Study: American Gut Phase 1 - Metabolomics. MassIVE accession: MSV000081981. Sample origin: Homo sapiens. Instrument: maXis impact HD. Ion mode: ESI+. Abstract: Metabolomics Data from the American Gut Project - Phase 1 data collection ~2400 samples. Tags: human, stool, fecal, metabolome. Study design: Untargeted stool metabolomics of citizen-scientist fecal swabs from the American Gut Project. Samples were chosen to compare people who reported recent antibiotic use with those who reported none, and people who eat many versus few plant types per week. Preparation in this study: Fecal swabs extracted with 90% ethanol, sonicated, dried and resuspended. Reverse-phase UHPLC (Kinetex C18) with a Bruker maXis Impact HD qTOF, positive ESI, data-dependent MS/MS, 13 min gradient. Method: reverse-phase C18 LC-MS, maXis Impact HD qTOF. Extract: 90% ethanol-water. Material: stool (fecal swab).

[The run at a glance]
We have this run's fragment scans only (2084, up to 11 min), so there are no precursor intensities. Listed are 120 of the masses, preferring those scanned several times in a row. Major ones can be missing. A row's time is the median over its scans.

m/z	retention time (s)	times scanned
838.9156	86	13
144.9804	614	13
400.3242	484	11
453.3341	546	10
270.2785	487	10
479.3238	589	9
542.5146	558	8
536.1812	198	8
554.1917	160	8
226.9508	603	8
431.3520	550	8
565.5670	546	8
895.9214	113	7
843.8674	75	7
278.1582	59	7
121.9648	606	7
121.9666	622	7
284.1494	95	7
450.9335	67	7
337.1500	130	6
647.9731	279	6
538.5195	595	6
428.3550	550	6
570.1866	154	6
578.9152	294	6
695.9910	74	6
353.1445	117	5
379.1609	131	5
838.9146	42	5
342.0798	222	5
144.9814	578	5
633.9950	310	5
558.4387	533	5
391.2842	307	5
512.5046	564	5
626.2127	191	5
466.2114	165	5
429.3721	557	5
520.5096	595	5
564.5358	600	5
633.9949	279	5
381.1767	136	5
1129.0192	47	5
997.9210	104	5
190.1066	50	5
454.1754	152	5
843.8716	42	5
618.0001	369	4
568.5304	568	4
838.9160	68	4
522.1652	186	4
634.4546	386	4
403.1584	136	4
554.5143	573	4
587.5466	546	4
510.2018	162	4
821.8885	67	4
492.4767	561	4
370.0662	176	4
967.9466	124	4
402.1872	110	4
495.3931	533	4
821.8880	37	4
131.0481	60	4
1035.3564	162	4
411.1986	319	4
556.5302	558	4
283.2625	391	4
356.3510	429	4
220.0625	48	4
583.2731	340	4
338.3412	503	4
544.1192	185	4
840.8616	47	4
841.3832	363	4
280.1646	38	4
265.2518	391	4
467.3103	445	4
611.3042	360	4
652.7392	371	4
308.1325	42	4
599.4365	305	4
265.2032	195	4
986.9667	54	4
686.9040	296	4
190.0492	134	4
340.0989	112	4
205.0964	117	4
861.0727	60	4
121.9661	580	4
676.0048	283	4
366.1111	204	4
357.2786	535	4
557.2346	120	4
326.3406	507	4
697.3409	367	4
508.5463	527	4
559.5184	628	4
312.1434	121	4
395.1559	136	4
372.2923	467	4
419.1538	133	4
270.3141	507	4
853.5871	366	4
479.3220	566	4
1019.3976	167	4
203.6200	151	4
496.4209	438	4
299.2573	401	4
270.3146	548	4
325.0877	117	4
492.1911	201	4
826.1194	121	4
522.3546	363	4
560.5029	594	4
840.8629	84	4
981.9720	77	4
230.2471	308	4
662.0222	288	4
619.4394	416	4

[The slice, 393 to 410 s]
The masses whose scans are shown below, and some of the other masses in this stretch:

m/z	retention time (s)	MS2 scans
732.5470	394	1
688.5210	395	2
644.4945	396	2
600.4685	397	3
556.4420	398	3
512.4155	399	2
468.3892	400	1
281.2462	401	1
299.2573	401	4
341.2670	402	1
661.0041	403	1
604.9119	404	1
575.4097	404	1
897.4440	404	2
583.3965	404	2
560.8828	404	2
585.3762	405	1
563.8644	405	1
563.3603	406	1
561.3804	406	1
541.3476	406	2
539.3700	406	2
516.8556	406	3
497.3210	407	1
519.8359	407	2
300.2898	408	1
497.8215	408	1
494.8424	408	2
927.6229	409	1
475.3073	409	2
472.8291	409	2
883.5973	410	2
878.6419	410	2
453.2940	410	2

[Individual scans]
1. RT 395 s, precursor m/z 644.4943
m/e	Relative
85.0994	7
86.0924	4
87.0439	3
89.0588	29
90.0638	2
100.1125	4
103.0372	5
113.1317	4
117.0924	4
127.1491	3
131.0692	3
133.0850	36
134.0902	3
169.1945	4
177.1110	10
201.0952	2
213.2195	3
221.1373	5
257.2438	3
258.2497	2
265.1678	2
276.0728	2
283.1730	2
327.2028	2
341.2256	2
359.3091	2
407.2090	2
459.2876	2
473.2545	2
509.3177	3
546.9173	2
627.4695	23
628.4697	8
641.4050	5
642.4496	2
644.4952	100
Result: C32H70NO11+; most likely C32H66O11 as [M+NH4]+. No structure assigned.
Peak formulas, by exact mass:
- 644.4952 precursor
- 283.1730 C12H27O7+
- 221.1373 C10H21O5+
- 213.2195 C14H29O+
- 169.1945 C12H25+
- 133.0850 C6H13O3+
- 131.0692 C6H11O3+
- 113.1317 C8H17+
- 89.0588 C4H9O2+
- 87.0439 C4H7O2+
Chance of each structure for C32H66O11 [M+NH4]+:
- 51% CCCCCCCCCCCCOCCOCCOCCOCCOCCOCCOCCOCCOCCOCCO
- 49% other

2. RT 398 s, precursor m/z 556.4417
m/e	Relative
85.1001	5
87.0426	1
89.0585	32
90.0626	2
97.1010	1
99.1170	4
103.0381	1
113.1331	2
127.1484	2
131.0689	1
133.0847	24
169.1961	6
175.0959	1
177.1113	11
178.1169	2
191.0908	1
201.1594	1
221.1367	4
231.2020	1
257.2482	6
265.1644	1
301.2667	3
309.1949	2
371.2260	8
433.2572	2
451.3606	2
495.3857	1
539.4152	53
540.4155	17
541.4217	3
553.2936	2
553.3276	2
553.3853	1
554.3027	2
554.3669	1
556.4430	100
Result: [M+NH4]+ of C28H58O9; a weak lead is Octaethylene glycol monododecyl ether, CCCCCCCCCCCCOCCOCCOCCOCCOCCOCCOCCOCCO or something close to it.
Peak formulas, by exact mass:
- 556.4430 precursor
- 539.4152 C28H59O9+ (loss of NH3)
- 451.3606 C24H51O7+
- 371.2260 C16H35O9+
- 221.1367 C10H21O5+
- 133.0847 C6H13O3+
- 99.1170 C7H15+
- 89.0585 C4H9O2+
- 85.1001 C6H13+

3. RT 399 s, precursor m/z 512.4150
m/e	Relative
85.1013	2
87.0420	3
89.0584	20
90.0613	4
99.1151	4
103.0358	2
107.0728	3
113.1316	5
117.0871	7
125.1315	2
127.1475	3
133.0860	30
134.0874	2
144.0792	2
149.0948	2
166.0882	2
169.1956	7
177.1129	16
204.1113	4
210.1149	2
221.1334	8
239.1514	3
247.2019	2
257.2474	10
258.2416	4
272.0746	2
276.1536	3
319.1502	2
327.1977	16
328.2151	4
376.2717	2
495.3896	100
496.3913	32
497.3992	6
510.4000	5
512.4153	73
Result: [M+NH4]+ of C26H54O8; a weak lead is Dodecylheptaglycol, CCCCCCCCCCCCOCCOCCOCCOCCOCCOCCOCCO or something close to it.
Peak formulas, by exact mass:
- 512.4153 precursor
- 495.3896 C26H55O8+ (loss of NH3)
- 327.1977 C14H31O8+
- 257.2474 C16H33O2+
- 133.0860 C6H13O3+
- 113.1316 C8H17+
- 89.0584 C4H9O2+

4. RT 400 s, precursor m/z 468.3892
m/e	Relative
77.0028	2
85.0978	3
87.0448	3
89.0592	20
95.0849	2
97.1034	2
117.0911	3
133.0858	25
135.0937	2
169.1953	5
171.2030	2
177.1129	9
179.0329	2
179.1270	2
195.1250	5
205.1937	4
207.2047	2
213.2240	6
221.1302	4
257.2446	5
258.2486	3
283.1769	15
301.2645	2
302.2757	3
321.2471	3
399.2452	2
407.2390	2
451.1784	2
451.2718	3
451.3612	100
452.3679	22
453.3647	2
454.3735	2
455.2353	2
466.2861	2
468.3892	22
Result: [M+NH4]+ of C24H50O7; a weak lead is Hexaethylene glycol monododecyl ether, CCCCCCCCCCCCOCCOCCOCCOCCOCCOCCO or something close to it.
Peak formulas, by exact mass:
- 468.3892 precursor
- 451.3612 C24H51O7+ (loss of NH3)
- 257.2446 C16H33O2+
- 205.1937 C15H25+

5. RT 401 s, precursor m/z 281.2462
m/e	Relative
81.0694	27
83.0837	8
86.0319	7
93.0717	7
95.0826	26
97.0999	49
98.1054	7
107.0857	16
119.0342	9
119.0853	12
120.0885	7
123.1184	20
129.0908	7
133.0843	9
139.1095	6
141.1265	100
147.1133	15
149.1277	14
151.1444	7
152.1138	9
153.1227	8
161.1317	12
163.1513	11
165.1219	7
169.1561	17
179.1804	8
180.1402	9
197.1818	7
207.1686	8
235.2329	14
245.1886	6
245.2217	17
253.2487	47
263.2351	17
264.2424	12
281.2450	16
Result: Ion formula C18H33O2+; adduct and structure open. This scan alone may not settle the call.
Peak formulas, by exact mass:
- 281.2450 precursor
- 263.2351 C18H31O+ (loss of H2O)
- 141.1265 C9H17O+
- 129.0908 C7H13O2+
- 119.0853 C9H11+
- 107.0857 C8H11+
- 97.0999 C7H13+
- 81.0694 C6H9+

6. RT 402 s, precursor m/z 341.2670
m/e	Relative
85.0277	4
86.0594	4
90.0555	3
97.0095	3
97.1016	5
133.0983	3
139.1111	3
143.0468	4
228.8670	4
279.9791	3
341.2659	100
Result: Tentative composition C20H37O4+. This scan alone may not settle the call.

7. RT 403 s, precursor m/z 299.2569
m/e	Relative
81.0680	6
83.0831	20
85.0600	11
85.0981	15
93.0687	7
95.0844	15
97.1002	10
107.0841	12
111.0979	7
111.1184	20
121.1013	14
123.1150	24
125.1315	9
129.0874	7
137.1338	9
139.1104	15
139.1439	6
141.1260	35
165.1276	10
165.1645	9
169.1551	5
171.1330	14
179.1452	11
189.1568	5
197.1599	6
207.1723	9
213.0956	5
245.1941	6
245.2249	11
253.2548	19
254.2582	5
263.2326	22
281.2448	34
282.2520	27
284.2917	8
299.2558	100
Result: Ion formula C18H35O3+; adduct and structure open.

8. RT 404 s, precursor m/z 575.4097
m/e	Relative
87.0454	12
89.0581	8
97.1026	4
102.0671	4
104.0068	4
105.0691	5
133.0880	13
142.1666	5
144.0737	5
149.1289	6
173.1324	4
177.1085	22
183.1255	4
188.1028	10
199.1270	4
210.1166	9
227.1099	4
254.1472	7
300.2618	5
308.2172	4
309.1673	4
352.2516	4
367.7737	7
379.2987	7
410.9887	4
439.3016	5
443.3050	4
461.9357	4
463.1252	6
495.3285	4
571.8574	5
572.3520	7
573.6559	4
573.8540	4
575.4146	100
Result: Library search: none. Formula: undetermined. By mass alone: 173.1324 C13H17+, 105.0691 C8H9+.

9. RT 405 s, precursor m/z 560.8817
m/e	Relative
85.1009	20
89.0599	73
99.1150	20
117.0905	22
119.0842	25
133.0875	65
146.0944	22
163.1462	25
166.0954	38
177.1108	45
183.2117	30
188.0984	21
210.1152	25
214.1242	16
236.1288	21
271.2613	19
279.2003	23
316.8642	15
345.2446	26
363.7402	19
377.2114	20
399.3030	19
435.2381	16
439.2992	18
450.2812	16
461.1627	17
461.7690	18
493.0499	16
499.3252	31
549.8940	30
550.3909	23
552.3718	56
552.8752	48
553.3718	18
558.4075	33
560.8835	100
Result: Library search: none. Formula: undetermined. By mass alone: 119.0842 C9H11+, 89.0599 C4H9O2+, 85.1009 C6H13+. Often a marker: 89.0599 (polyethylene glycol unit); isomers are possible.

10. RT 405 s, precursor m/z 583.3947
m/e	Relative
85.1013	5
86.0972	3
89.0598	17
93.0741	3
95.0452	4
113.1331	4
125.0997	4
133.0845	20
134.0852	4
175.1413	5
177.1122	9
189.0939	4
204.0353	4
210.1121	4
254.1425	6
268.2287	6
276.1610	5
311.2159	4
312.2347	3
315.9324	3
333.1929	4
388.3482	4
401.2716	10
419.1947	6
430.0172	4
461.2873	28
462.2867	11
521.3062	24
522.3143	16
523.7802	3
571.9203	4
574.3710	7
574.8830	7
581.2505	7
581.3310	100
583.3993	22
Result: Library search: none. Formula: undetermined. By mass alone: 89.0598 C4H9O2+, 85.1013 C6H13+. Often a marker: 89.0598 (polyethylene glycol unit); isomers are possible.

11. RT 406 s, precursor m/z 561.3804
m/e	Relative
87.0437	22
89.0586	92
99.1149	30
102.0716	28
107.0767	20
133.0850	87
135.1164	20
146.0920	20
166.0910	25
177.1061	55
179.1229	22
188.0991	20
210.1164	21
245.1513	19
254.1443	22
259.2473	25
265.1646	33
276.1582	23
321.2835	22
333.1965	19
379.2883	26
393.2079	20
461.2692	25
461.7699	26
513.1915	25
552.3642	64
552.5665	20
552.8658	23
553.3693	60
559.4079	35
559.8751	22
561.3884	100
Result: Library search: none. Formula: undetermined. By mass alone: 135.1164 C10H15+, 89.0586 C4H9O2+, 87.0437 C4H7O2+. Often a marker: 89.0586 (polyethylene glycol unit); isomers are possible.

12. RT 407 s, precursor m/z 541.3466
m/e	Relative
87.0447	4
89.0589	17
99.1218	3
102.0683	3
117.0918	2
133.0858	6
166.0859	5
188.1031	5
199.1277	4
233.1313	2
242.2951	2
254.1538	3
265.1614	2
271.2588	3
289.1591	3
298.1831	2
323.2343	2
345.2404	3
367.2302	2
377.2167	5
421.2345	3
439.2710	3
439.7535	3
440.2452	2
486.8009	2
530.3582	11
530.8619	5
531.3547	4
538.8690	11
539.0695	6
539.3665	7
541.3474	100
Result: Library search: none. Formula: undetermined. By mass alone: 133.0858 C6H13O3+, 89.0589 C4H9O2+. Often a marker: 133.0858 (polyethylene glycol unit), 89.0589 (polyethylene glycol unit); isomers are possible.

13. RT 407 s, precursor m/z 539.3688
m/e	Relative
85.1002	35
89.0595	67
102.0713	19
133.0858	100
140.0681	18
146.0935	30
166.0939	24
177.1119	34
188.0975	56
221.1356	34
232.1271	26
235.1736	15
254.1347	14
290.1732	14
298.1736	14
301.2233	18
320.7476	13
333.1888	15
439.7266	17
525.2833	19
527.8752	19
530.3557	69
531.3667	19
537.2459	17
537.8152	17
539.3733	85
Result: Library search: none. Formula: undetermined. By mass alone: 133.0858 C6H13O3+, 89.0595 C4H9O2+, 85.1002 C6H13+. Often a marker: 133.0858 (polyethylene glycol unit), 89.0595 (polyethylene glycol unit); isomers are possible.

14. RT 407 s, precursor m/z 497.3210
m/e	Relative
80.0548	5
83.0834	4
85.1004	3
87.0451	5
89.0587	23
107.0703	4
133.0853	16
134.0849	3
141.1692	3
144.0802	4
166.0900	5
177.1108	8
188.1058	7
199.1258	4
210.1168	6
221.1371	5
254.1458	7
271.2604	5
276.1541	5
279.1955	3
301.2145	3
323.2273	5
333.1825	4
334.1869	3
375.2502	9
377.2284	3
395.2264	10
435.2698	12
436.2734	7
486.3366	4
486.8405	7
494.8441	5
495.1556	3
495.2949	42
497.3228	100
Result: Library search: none. Formula: undetermined. By mass alone: 144.0802 C10H10N+, 107.0703 C4H11O3+, 89.0587 C4H9O2+, 85.1004 C6H13+. Often a marker: 89.0587 (polyethylene glycol unit); isomers are possible.

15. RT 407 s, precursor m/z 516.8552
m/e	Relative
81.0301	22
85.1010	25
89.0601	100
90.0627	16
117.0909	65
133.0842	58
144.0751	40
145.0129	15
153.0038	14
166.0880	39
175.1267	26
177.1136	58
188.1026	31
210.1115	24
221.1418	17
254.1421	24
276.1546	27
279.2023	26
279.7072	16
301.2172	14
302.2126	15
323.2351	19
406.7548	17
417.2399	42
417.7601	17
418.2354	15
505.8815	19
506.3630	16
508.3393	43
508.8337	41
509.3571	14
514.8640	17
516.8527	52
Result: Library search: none. Formula: undetermined. By mass alone: 145.0129 C5H5O5+, 144.0751 C5H10N3O2+, 117.0909 C6H13O2+, 89.0601 C4H9O2+, 85.1010 C6H13+. Often a marker: 89.0601 (polyethylene glycol unit); isomers are possible.

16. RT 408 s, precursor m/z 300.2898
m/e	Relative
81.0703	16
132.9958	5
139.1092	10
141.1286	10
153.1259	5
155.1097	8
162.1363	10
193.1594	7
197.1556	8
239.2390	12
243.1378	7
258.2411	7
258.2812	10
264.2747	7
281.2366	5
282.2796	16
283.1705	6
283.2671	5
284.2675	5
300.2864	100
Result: Ion formula C18H38NO2+; adduct and structure open.

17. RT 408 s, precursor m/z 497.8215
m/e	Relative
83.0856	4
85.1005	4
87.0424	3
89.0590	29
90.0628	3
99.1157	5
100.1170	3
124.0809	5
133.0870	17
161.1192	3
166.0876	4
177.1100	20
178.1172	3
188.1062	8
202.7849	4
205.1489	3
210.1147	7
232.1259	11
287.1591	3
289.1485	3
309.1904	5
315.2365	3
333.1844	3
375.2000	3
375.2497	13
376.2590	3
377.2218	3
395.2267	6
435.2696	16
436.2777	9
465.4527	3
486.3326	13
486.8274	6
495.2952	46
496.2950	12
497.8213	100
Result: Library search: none. Formula: undetermined. By mass alone: 99.1157 C7H15+, 89.0590 C4H9O2+, 85.1005 C6H13+, 83.0856 C6H11+. Often a marker: 89.0590 (polyethylene glycol unit); isomers are possible.

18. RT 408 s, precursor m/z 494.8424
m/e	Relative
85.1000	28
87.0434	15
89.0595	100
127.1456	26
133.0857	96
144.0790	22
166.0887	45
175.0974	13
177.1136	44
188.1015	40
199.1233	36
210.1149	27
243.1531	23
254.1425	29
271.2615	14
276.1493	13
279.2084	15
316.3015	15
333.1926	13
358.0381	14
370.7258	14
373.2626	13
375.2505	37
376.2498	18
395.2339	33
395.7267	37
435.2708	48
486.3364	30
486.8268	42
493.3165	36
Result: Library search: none. Formula: undetermined. By mass alone: 133.0857 C6H13O3+, 89.0595 C4H9O2+, 87.0434 C4H7O2+, 85.1000 C6H13+. Often a marker: 133.0857 (polyethylene glycol unit), 89.0595 (polyethylene glycol unit); isomers are possible.

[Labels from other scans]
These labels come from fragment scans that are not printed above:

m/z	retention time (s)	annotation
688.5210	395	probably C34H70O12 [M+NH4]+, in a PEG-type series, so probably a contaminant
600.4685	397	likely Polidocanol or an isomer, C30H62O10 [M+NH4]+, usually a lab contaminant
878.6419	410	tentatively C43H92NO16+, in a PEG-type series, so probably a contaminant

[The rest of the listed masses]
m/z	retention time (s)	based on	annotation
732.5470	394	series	likely a PEG-type polymer or detergent, in a series with steps of C2H4O
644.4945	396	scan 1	probably C32H66O11 [M+NH4]+, in a PEG-type series, so probably a contaminant
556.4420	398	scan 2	tentatively Octaethylene glycol monododecyl ether or an isomer, C28H58O9 [M+NH4]+, usually a lab contaminant
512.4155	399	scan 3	tentatively Dodecylheptaglycol or an isomer, C26H54O8 [M+NH4]+, usually a lab contaminant
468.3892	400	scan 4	tentatively Hexaethylene glycol monododecyl ether or an isomer, C24H50O7 [M+NH4]+, usually a lab contaminant
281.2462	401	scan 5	probably C18H33O2+
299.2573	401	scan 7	probably C18H35O3+
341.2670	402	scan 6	tentatively C20H37O4+
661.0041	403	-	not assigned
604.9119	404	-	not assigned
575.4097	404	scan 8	not assigned
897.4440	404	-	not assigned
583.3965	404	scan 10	not assigned
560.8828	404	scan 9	not assigned
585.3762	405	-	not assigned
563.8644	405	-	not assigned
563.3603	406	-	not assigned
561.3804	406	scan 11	not assigned
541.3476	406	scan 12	not assigned
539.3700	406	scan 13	not assigned
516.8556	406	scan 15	not assigned
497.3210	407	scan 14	not assigned
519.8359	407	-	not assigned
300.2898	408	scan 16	probably C18H38NO2+
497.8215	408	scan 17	not assigned
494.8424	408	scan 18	not assigned
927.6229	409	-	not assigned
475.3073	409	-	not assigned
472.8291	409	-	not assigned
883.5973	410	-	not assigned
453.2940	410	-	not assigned